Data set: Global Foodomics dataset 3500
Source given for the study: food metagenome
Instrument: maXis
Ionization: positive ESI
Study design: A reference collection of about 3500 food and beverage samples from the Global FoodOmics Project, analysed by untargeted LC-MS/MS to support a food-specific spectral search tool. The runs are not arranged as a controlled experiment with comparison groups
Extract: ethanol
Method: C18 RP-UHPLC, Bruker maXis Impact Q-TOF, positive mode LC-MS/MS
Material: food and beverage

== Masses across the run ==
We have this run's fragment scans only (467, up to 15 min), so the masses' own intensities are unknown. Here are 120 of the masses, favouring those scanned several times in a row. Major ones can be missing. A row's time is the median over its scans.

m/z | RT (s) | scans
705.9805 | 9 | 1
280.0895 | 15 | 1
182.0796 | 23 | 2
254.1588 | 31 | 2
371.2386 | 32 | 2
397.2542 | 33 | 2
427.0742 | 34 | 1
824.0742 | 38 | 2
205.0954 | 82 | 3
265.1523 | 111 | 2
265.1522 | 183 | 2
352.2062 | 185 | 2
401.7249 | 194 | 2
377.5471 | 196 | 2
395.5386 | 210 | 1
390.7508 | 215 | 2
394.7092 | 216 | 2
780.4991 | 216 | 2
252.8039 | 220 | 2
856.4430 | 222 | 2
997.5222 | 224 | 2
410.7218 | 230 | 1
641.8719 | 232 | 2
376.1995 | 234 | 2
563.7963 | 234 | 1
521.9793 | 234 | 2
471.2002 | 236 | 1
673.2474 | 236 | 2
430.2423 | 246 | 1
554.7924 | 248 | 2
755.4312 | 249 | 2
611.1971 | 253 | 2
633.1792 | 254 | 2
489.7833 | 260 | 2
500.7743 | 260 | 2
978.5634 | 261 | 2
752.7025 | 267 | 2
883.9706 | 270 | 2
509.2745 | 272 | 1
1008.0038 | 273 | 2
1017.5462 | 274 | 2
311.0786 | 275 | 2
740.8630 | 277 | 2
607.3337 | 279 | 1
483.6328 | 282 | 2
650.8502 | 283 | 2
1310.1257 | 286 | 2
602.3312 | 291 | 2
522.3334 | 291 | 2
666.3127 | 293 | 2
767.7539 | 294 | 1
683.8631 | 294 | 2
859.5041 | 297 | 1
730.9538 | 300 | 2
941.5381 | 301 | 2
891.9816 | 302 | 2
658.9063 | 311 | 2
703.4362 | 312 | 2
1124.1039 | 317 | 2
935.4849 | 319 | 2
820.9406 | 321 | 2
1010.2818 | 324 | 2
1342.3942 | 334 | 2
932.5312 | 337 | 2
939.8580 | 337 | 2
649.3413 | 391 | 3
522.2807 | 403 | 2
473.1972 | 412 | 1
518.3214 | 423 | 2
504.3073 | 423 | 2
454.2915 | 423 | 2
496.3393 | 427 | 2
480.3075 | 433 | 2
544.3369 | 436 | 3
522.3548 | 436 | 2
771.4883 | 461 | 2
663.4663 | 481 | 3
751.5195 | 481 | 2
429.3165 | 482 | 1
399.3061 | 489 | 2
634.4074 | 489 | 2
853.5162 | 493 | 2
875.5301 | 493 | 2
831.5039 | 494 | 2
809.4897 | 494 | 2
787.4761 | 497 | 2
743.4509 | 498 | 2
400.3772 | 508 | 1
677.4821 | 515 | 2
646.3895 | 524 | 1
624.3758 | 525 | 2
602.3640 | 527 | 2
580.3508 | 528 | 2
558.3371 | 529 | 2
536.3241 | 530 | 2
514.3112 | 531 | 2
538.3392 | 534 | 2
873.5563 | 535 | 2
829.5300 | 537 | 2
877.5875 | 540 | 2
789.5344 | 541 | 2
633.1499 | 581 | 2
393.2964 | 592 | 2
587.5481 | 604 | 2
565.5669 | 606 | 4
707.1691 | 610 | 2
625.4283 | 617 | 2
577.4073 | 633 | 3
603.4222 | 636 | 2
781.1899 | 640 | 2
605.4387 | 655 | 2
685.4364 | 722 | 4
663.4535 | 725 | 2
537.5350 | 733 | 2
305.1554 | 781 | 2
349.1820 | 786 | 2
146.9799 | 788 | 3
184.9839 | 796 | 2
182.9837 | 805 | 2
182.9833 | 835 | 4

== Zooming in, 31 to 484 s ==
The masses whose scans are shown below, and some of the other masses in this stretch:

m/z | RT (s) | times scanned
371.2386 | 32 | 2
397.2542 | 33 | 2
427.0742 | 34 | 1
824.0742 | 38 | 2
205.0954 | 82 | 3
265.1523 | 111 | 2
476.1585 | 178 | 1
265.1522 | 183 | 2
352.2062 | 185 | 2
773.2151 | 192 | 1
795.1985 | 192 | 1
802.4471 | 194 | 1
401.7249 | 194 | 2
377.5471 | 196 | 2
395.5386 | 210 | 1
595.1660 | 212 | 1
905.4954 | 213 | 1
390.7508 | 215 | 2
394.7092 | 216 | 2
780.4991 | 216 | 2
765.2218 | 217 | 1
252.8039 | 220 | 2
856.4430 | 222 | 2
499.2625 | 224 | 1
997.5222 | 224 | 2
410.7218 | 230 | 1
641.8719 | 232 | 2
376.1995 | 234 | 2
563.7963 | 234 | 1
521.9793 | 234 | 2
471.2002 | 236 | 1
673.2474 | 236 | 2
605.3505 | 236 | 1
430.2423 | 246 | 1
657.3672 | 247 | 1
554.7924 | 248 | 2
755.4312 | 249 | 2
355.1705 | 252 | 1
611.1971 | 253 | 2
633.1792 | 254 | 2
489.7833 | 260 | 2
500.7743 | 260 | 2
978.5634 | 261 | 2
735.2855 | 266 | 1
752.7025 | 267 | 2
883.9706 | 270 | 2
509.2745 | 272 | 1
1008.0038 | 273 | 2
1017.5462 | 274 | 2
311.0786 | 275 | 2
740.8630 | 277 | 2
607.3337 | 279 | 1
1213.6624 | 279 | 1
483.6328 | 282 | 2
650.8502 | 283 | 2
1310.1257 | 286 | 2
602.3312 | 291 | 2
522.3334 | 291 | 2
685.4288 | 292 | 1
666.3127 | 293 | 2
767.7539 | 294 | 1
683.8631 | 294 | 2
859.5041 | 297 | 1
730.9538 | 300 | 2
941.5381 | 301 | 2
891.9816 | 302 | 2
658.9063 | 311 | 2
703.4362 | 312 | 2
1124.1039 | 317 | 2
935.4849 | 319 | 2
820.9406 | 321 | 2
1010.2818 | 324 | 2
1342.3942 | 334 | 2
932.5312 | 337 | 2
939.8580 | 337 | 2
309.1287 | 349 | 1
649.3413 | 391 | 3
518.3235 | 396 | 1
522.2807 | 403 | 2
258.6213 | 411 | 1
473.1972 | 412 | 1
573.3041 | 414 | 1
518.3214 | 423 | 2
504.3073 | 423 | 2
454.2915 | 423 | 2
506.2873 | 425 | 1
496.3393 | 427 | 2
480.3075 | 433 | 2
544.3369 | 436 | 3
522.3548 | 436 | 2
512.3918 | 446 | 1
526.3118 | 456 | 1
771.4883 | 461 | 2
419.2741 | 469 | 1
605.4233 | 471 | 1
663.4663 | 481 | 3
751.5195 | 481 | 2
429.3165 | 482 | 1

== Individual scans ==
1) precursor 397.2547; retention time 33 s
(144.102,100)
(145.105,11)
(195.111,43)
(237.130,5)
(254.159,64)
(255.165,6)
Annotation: Tentative composition C18H33N6O4+.
Peaks: 144.102 = C7H14NO2+; 237.130 = C6H17N6O4+; 254.159 = C11H20N5O2+

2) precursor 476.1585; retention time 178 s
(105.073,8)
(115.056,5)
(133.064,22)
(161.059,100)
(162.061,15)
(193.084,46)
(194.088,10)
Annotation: Tentative composition C20H30NO10S+.
Peaks: 105.073 = C5H13S+; 133.064 = C9H9O+; 161.059 = C10H9O2+; 193.084 = C11H13O3+

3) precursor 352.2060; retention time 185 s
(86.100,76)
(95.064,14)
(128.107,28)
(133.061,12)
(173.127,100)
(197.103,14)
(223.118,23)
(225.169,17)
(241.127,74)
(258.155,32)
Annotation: Not annotated.

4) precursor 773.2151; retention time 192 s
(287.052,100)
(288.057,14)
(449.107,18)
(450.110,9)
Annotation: Ion formula C33H41O21+; adduct and structure open. Likely class: Flavonoids.
Peaks: 287.052 = C15H11O6+; 449.107 = C21H21O11+

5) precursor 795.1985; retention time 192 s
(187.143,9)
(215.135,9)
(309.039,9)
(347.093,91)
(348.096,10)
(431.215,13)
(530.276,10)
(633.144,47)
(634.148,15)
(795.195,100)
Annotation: Tentatively Kaempferol 3-sophoroside-7-glucoside, O=c1c(OC2OC(CO)C(O)C(O)C2OC2OC(CO)C(O)C(O)C2O)c(-c2ccc(O)cc2)oc2cc(OC3OC(CO)C(O)C(O)C3O)cc(O)c12 or a related isomer (C33H40O21, [M+Na]+).
Ranked candidates for C33H40O21 [M+Na]+: Kaempferol 3-sophoroside-7-glucoside, O=c1c(OC2OC(CO)C(O)C(O)C2OC2OC(CO)C(O)C(O)C2O)c(-c2ccc(O)cc2)oc2cc(OC3OC(CO)C(O)C(O)C3O)cc(O)c12 0.07; O=c1c(OC2OC(CO)C(O)C(O)C2O)c(-c2ccc(O)cc2)oc2cc(OC3OC(CO)C(O)C(O)C3OC3OC(CO)C(O)C(O)C3O)cc(O)c12 0.04; something else 0.89

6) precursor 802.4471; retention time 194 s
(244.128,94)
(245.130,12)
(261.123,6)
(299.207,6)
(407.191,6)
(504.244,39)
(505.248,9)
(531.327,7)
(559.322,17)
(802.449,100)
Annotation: Tentatively CC(NC(=O)C(N)CCCCN)C(=O)NC(C(=O)N1CCCC1C(=O)NC(Cc1ccc(O)cc1)C(=O)N1CCCC1C(=O)NC(CCC(N)=O)C(=O)O)C(C)C or a related isomer (C38H59N9O10, [M+H]+). Likely class: Carboxylic acids and derivatives.
Peaks: 299.207 = C14H27N4O3+; 802.449 = precursor

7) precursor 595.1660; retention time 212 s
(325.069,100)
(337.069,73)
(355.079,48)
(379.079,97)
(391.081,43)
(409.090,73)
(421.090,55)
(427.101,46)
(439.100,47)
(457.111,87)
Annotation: Ion formula C27H31O15+; adduct and structure open.
Peaks: 325.069 = C18H13O6+; 337.069 = C19H13O6+; 355.079 = C19H15O7+; 427.101 = C22H19O9+; 457.111 = C23H21O10+

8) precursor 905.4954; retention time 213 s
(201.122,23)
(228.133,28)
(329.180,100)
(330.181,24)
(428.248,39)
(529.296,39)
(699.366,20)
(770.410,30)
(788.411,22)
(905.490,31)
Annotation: Likely formula C38H68N10O15 ([M+H]+, ion C38H69N10O15+).
Ranked candidates for C38H68N10O15 [M+H]+: CC(NC(=O)C(NC(=O)C(CO)NC(=O)C(NC(=O)C(NC(=O)C(CCC(N)=O)NC(=O)C(NC(=O)C(N)C(C)O)C(C)C)C(C)C)C(C)O)C(C)O)C(=O)NC(C(=O)O)C(C)C 0.10; CC(C)CC(NC(=O)C(N)CO)C(=O)NC(CCC(N)=O)C(=O)NC(C(=O)NC(C(=O)NC(CO)C(=O)NC(C(=O)NC(C)C(=O)NC(C(=O)O)C(C)C)C(C)O)C(C)O)C(C)C (in silico) 0.04; something else 0.86

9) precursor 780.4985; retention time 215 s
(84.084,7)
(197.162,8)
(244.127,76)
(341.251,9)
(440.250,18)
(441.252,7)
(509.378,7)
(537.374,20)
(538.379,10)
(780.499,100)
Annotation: Likely formula C37H65N9O9 ([M+H]+, ion C37H66N9O9+). Likely class: Polypeptides.
Ranked candidates for C37H65N9O9 [M+H]+: CC(C)CC(NC(=O)C(NC(=O)C(N)CCCCN)C(C)C)C(=O)N1CCCC1C(=O)NC(C(=O)N1CCCC1C(=O)NC(CCC(N)=O)C(=O)O)C(C)C 0.48; something else 0.52

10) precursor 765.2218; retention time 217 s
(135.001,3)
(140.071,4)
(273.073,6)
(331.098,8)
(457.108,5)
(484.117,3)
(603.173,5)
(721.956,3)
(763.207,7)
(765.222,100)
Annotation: Likely formula C33H42O19 ([M+Na]+, ion C33H42NaO19+).
Ranked candidates for C33H42O19 [M+Na]+: CC1OC(OCC2OC(Oc3cc(O)c4c(c3)OC(c3ccc(OC5OC(CO)C(O)C(O)C5O)cc3)CC4=O)C(O)C(O)C2O)C(O)C(O)C1O 0.06; CC1OC(OC2C(Oc3cc(O)c4c(c3)OC(c3ccc(O)cc3)CC4=O)OC(CO)C(O)C2O)C(O)C(O)C1OC1OC(CO)C(O)C(O)C1O 0.05; CC1OC(OCC2OC(Oc3ccc(C4CC(=O)c5c(O)cc(OC6OC(CO)C(O)C(O)C6O)cc5O4)cc3)C(O)C(O)C2O)C(O)C(O)C1O 0.04; CC1OC(OCC2OC(OC3=Cc4c(O)cc(OC5OC(CO)C(O)C(O)C5O)cc4OC3c3ccc(O)cc3)C(O)C(O)C2O)C(O)C(O)C1O 0.03; something else 0.82

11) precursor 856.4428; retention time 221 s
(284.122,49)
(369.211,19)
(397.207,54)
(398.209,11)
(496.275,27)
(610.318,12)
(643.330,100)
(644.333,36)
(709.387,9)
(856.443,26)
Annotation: Likely formula C37H61N9O14 ([M+H]+, ion C37H62N9O14+). Likely class: Carboxylic acids and derivatives.
Ranked candidates for C37H61N9O14 [M+H]+: CCC(C)C(NC(=O)C(CCC(=O)O)NC(=O)CNC(=O)C1CCCN1C(=O)C(NC(=O)C(N)CC(N)=O)C(C)C)C(=O)NC(C(=O)NC(CCC(=O)O)C(=O)O)C(C)C (in silico) 0.07; CC(C)CC(NC(=O)C(CCC(=O)O)NC(=O)CNC(=O)C1CCCN1C(=O)C(NC(=O)C(N)CC(N)=O)C(C)C)C(=O)NC(C(=O)NC(CCC(=O)O)C(=O)O)C(C)C (in silico) 0.04; something else 0.89

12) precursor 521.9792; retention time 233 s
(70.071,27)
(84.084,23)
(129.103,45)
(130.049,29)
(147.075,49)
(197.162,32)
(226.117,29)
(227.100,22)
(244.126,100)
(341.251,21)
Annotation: Not annotated.

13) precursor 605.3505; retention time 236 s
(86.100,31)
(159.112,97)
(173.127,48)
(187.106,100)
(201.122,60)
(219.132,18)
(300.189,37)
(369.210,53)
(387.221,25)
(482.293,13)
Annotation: Tentatively CC(C)CC(NC(=O)C(CO)NC(=O)C(CC(C)C)NC(=O)C(NC(=O)C(N)CO)C(C)C)C(=O)NC(CO)C(=O)O or a related isomer (C26H48N6O10, [M+H]+).
Ranked candidates for C26H48N6O10 [M+H]+: CC(C)CC(NC(=O)C(CO)NC(=O)C(CC(C)C)NC(=O)C(NC(=O)C(N)CO)C(C)C)C(=O)NC(CO)C(=O)O 0.18; something else 0.82
Peaks: 159.112 = C7H15N2O2+; 173.127 = C8H17N2O2+; 187.106 = C8H15N2O3+; 201.122 = C9H17N2O3+

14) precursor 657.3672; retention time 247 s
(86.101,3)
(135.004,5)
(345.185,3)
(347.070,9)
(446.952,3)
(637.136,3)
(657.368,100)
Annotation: Tentative composition C28H58NaO15+. This ion alone may not settle the call.

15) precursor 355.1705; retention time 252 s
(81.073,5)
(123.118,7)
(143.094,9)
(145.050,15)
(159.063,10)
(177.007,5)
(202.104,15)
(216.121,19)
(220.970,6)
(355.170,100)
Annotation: Tentative composition C16H28NaO7+. A better scan would help confirm this.

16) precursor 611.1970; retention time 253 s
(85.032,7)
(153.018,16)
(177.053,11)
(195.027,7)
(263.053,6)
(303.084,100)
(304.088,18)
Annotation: C28H34O15, seen as [M+H]+. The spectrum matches Hesperidin, COc1ccc(C2CC(=O)c3c(O)cc(OC4OC(COC5OC(C)C(O)C(O)C5O)C(O)C(O)C4O)cc3O2)cc1O (MSI level 2). The spectrum does not separate it from 7-[(2-O-alpha-L-Rhamnopyranosyl-beta-D-glucopyranosyl)oxy]-4',5-dihydroxy-3'-methoxyflavanone (COc1cc(C2CC(=O)c3c(O)cc(OC4OC(CO)C(O)C(O)C4OC4OC(C)C(O)C(O)C4O)cc3O2)ccc1O). Belongs to Flavonoids.
Peaks: 153.018 = C7H5O4+; 177.053 = C10H9O3+; 195.027 = C9H7O5+; 263.053 = C13H11O6+; 303.084 = C16H15O6+

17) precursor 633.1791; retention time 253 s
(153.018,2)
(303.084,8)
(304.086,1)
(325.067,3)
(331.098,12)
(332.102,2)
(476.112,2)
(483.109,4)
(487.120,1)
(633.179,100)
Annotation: Comes out with scan 16, and the two masses fit one molecule, C28H34O15, as [M+H]+ there and [M+Na]+ here. From this scan alone: Likely Neohesperidin, COc1ccc(C2CC(=O)c3c(O)cc(OC4OC(CO)C(O)C(O)C4OC4OC(C)C(O)C(O)C4O)cc3O2)cc1O or a close isomer (C28H34O15, [M+Na]+). Likely class: Flavonoids.
Ranked candidates for C28H34O15 [M+Na]+: Neohesperidin, COc1ccc(C2CC(=O)c3c(O)cc(OC4OC(CO)C(O)C(O)C4OC4OC(C)C(O)C(O)C4O)cc3O2)cc1O 0.10; Hesperidin, COc1ccc(C2CC(=O)c3c(O)cc(OC4OC(COC5OC(C)C(O)C(O)C5O)C(O)C(O)C4O)cc3O2)cc1O 0.06; COc1cc(C2CC(=O)c3c(O)cc(OC4OC(CO)C(O)C(O)C4OC4OC(C)C(O)C(O)C4O)cc3O2)ccc1O 0.06; COc1ccc(C=CC(=O)c2c(O)cc(OC3OC(CO)C(O)C(O)C3OC3OC(C)C(O)C(O)C3O)cc2O)cc1O 0.06; Clematin, COc1cc(C2CC(=O)c3c(O)cc(OC4OC(COC5OC(C)C(O)C(O)C5O)C(O)C(O)C4O)cc3O2)ccc1O 0.04; something else 0.68
Peaks: 153.018 = C7H5O4+; 487.120 = C22H24NaO11+; 633.179 = precursor

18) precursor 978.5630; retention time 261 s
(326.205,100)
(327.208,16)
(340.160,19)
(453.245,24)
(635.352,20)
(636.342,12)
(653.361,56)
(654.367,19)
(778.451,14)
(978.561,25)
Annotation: Likely formula C45H75N11O13 ([M+H]+, ion C45H76N11O13+).

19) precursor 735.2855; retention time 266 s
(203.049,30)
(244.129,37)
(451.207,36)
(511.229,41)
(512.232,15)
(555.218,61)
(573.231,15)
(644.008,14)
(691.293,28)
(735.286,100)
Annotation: Tentatively Nomilinic acid glycoside, CC(=O)OC(CC(=O)O)C1(C)C(C(C)(C)O)CC(=O)C2(C)C1CCC(C)(C(OC1OC(CO)C(O)C(O)C1O)c1ccoc1)C21OC1C(=O)O or a related isomer (C34H48O16, [M+Na]+).
Ranked candidates for C34H48O16 [M+Na]+: Nomilinic acid glycoside, CC(=O)OC(CC(=O)O)C1(C)C(C(C)(C)O)CC(=O)C2(C)C1CCC(C)(C(OC1OC(CO)C(O)C(O)C1O)c1ccoc1)C21OC1C(=O)O 0.14; something else 0.86
Peaks: 555.218 = C28H36NaO10+; 573.231 = C28H38NaO11+; 691.293 = C33H48NaO14+; 735.286 = precursor

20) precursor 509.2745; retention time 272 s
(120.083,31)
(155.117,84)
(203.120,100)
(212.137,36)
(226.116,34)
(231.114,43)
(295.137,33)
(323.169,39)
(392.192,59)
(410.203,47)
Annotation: Tentative formulas, best first: C28H37N4O5+, score 0.12.

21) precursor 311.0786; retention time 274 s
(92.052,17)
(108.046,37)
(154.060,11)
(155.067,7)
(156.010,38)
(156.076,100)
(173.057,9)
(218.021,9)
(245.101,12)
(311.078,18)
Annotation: [M+H]+ of C12H14N4O4S, probably Sulfadimethoxine, COc1cc(NS(=O)(=O)c2ccc(N)cc2)nc(OC)n1. Likely class: Benzene and substituted derivatives.
Ranked candidates for C12H14N4O4S [M+H]+: Sulfadimethoxine, COc1cc(NS(=O)(=O)c2ccc(N)cc2)nc(OC)n1 0.79; sulphamoprine, COc1cc(OC)nc(NS(=O)(=O)c2ccc(N)cc2)n1 0.09; Sulfadoxine, COc1ncnc(NS(=O)(=O)c2ccc(N)cc2)c1OC 0.05; something else 0.07
Peaks: 92.052 = C3H10NS+; 154.060 = C6H8N3O2+ from *Nc1cc(OC)nc(OC)n1; 156.010 = C6H6NO2S+ from *S(=O)(=O)c1ccc(N)cc1; 156.076 = C6H10N3O2+ from *Nc1cc(OC)nc(OC)n1; 173.057 = C6H9N2O4+; 245.101 = C12H13N4O2+; 311.078 = precursor

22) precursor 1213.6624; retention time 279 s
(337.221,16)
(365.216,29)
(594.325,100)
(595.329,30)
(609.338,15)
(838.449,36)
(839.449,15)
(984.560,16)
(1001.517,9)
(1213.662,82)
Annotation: Tentative composition C61H89N12O14+.

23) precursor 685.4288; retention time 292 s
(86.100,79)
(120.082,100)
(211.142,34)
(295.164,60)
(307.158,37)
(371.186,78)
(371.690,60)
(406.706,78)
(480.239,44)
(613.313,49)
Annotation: Tentative composition C36H57N6O7+. A better scan would help confirm this.
Ranked candidates for C36H56N6O7 [M+H]+: CCC(C)C(NC(=O)C(NC(=O)C1CCCN1C(=O)C(Cc1ccccc1)NC(=O)C1CCCN1)C(C)CC)C(=O)NC(C(=O)O)C(C)C 0.18; something else 0.82
Peaks: 120.082 = C8H10N+

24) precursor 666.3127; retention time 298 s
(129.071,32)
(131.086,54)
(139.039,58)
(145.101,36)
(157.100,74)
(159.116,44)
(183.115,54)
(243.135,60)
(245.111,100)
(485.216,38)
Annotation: Tentative composition C33H48NO13+. A better scan would help confirm this.
Peaks: 129.071 = C10H9+; 131.086 = C10H11+; 139.039 = C7H7O3+; 145.101 = C11H13+; 157.100 = C12H13+; 159.116 = C12H15+; 183.115 = C14H15+; 243.135 = C16H19O2+; 485.216 = C27H33O8+

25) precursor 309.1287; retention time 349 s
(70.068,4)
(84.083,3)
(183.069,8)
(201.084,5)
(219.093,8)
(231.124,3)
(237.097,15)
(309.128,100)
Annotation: Tentative formulas, best first: C12H25N2O3S2+, score 0.09.

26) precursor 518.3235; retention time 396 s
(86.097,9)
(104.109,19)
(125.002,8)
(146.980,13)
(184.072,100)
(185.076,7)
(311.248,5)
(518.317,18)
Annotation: Likely formula C26H48NO7P ([M+H]+, ion C26H49NO7P+). Likely class: Glycerophospholipids.
Peaks: 86.097 = C5H12N+; 184.072 = C5H15NO4P+; 518.317 = precursor

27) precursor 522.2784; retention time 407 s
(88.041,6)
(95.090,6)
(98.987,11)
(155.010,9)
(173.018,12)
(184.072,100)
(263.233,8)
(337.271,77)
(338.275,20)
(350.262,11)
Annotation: A weak lead: LPS 18:2, C24H44NO9P, [M+H]+.
Peaks: 155.010 = C3H8O5P+; 184.072 = C5H15NO4P+; 337.271 = C21H37O3+

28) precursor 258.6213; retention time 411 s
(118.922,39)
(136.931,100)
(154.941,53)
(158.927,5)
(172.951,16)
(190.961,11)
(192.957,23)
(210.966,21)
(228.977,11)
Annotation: Reads as inorganic or metal-containing ion.

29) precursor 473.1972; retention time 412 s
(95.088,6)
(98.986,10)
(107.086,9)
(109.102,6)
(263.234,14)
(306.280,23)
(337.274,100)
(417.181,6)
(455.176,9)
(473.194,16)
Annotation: Small ions: 109.102 C8H13+, 107.086 C8H11+.

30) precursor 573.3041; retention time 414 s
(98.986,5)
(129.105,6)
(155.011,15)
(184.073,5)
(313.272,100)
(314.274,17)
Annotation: Probably LPI 16:0, C25H49O12P, as [M+H]+.
Peaks: 98.986 = H4O4P+; 313.272 = C19H37O3+

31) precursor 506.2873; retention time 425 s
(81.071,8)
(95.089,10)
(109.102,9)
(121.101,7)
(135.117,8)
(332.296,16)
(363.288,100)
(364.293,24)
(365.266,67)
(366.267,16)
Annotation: Tentative composition C24H45NO8P+.
Peaks: 81.071 = C6H9+; 109.102 = C8H13+; 121.101 = C9H13+; 135.117 = C10H15+; 332.296 = C22H38NO+; 363.288 = C23H39O3+; 365.266 = C22H37O4+

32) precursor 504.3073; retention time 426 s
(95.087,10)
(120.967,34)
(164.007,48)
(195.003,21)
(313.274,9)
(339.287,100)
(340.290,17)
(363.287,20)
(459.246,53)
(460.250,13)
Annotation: Ion formula C25H47NO7P+; adduct and structure open. Likely class: Glycerophospholipids. A better scan would help confirm this.
Peaks: 120.967 = C2H2O4P+; 313.274 = C19H37O3+; 339.287 = C21H39O3+; 363.287 = C23H39O3+; 459.246 = C23H40O7P+

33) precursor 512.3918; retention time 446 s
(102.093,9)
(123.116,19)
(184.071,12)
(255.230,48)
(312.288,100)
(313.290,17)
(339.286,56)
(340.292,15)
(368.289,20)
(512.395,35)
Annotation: Tentative composition C29H54NO6+.
Peaks: 102.093 = C5H12NO+; 123.116 = C9H15+; 255.230 = C16H31O2+; 312.288 = C19H38NO2+; 339.286 = C21H39O3+; 512.395 = precursor

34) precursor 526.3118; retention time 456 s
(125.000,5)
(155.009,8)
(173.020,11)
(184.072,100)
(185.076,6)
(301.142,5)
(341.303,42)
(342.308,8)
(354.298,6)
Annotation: Probably LPS 18:0, C24H48NO9P, as [M+H]+.
Peaks: 125.000 = C2H6O4P+; 155.009 = C3H8O5P+; 173.020 = C3H10O6P+; 184.072 = C5H15NO4P+; 301.142 = C11H26O7P+; 341.303 = C21H41O3+; 354.298 = C21H40NO3+

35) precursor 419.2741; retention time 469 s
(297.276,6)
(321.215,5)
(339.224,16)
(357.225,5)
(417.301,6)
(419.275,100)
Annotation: Tentative composition C23H40NaO5+. This ion alone may not settle the call.

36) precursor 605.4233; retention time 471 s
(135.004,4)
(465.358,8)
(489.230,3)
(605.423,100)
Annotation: Tentatively Polidocanol, CCCCCCCCCCCCOCCOCCOCCOCCOCCOCCOCCOCCOCCO or a related isomer (C30H62O10, [M+Na]+). Likely class: Organooxygen compounds. This ion alone may not settle the call.
Peaks: 465.358 = C28H49O5+; 605.423 = precursor

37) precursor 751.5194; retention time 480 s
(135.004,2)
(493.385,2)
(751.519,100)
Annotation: Tentative composition C37H76NaO13+. This ion alone may not settle the call.

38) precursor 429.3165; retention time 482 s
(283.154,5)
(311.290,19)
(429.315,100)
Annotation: Likely formula C24H44O6 ([M+H]+, ion C24H45O6+). A better scan would help confirm this.
Ranked candidates for C24H44O6 [M+H]+: CCCCCC=CCC=CCCCCCCCC(=O)OCC(O)COCC(O)CO (in silico) 0.12; CCCCCC=CCC=CCCCCCCCC(=O)OCC(CO)OCC(O)CO 0.08; something else 0.80
Peaks: 311.290 = C20H39O2+; 429.315 = precursor

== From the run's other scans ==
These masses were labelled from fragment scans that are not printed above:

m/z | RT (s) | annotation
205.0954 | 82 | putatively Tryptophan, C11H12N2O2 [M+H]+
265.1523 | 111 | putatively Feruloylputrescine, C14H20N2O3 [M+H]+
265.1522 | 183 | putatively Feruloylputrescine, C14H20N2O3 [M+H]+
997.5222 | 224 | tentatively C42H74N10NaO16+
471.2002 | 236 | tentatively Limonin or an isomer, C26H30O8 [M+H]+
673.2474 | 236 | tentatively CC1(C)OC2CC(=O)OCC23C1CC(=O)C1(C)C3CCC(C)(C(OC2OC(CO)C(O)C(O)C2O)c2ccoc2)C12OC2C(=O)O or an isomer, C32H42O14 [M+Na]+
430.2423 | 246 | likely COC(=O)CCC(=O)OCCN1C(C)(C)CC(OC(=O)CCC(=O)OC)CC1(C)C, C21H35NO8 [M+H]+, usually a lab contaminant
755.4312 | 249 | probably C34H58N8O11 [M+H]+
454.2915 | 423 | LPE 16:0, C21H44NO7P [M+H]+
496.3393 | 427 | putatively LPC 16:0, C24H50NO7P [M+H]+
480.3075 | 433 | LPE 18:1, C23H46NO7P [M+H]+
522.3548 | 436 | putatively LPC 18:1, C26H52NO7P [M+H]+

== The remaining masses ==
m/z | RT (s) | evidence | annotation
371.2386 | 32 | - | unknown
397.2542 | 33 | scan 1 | tentatively C18H33N6O4+
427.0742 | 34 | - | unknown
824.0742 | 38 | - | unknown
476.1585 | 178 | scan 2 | tentatively C20H30NO10S+
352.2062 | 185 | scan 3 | unknown
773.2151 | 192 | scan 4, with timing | probably [M+H]+ of the molecule that gives 795.1985 (tentatively Kaempferol 3-sophoroside-7-glucoside or an isomer)
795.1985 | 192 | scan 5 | tentatively Kaempferol 3-sophoroside-7-glucoside or an isomer, C33H40O21 [M+Na]+
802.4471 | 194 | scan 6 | tentatively CC(NC(=O)C(N)CCCCN)C(=O)NC(C(=O)N1CCCC1C(=O)NC(Cc1ccc(O)cc1)C(=O)N1CCCC1C(=O)NC(CCC(N)=O)C(=O)O)C(C)C or an isomer, C38H59N9O10 [M+H]+
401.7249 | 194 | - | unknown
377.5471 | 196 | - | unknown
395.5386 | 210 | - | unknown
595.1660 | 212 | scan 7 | C27H31O15+
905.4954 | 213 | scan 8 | probably C38H68N10O15 [M+H]+
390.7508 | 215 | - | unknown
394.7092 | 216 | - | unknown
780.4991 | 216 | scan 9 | probably C37H65N9O9 [M+H]+
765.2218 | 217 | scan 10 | probably C33H42O19 [M+Na]+
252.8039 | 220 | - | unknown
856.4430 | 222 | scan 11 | probably C37H61N9O14 [M+H]+
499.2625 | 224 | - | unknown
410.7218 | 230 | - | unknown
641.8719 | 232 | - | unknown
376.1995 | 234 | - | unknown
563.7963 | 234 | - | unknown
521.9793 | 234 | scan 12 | unknown
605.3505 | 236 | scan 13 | tentatively CC(C)CC(NC(=O)C(CO)NC(=O)C(CC(C)C)NC(=O)C(NC(=O)C(N)CO)C(C)C)C(=O)NC(CO)C(=O)O or an isomer, C26H48N6O10 [M+H]+
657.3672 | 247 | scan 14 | tentatively C28H58NaO15+
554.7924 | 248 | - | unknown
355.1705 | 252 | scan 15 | tentatively C16H28NaO7+
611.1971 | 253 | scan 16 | putatively Hesperidin or an isomer, C28H34O15 [M+H]+
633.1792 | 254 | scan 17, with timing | likely Neohesperidin or an isomer, C28H34O15 [M+Na]+, though it may just be [M+Na]+ of the molecule that gives 611.1971 (putatively Hesperidin or an isomer)
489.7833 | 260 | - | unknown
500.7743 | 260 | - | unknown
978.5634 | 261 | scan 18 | probably C45H75N11O13 [M+H]+
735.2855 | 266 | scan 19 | tentatively Nomilinic acid glycoside or an isomer, C34H48O16 [M+Na]+
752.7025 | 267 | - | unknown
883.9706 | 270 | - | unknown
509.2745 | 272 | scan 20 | unknown
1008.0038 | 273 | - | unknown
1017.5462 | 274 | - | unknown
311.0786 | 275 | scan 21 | likely Sulfadimethoxine, C12H14N4O4S [M+H]+, often an added standard
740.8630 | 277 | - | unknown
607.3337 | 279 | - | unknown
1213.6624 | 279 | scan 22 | tentatively C61H89N12O14+
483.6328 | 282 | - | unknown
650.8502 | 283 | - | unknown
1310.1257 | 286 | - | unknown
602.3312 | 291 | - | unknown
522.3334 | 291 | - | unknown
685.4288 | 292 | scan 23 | tentatively C36H57N6O7+
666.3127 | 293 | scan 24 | tentatively C33H48NO13+
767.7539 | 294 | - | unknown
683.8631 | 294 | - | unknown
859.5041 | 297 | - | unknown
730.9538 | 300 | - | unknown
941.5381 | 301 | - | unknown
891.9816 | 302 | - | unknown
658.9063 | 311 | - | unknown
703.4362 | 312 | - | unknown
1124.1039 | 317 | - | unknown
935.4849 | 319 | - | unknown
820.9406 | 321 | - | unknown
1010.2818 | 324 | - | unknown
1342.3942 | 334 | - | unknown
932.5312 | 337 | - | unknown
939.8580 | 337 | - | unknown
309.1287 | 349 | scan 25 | unknown
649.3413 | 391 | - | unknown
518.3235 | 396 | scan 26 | probably C26H48NO7P [M+H]+
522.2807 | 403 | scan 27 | tentatively LPS 18:2, C24H44NO9P [M+H]+
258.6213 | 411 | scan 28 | probably an inorganic or metal-containing ion
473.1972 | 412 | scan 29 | unknown
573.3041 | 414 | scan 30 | likely LPI 16:0, C25H49O12P [M+H]+
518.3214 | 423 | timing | probably [M+Na]+ of the molecule that gives 496.3393 (putatively LPC 16:0)
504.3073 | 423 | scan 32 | probably C25H47NO7P+
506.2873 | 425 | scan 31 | tentatively C24H45NO8P+
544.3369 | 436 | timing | probably [M+Na]+ of the molecule that gives 522.3548 (putatively LPC 18:1)
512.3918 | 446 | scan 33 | tentatively C29H54NO6+
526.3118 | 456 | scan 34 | likely LPS 18:0, C24H48NO9P [M+H]+
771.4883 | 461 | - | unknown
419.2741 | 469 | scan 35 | tentatively C23H40NaO5+
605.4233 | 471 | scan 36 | tentatively Polidocanol or an isomer, C30H62O10 [M+Na]+, usually a lab contaminant
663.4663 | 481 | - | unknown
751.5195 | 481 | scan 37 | tentatively C37H76NaO13+
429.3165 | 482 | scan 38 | probably C24H44O6 [M+H]+

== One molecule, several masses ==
- At 192 s, 2 masses probably come from one molecule, tentatively Kaempferol 3-sophoroside-7-glucoside or an isomer (C33H40O21): 795.1985 [M+Na]+ and 773.2151 [M+H]+.
- At 427 s, 2 masses probably come from one molecule, putatively LPC 16:0 (C24H50NO7P): 496.3393 [M+H]+ and 518.3214 [M+Na]+.
- At 436 s, 2 masses probably come from one molecule, putatively LPC 18:1 (C26H52NO7P): 522.3548 [M+H]+ and 544.3369 [M+Na]+.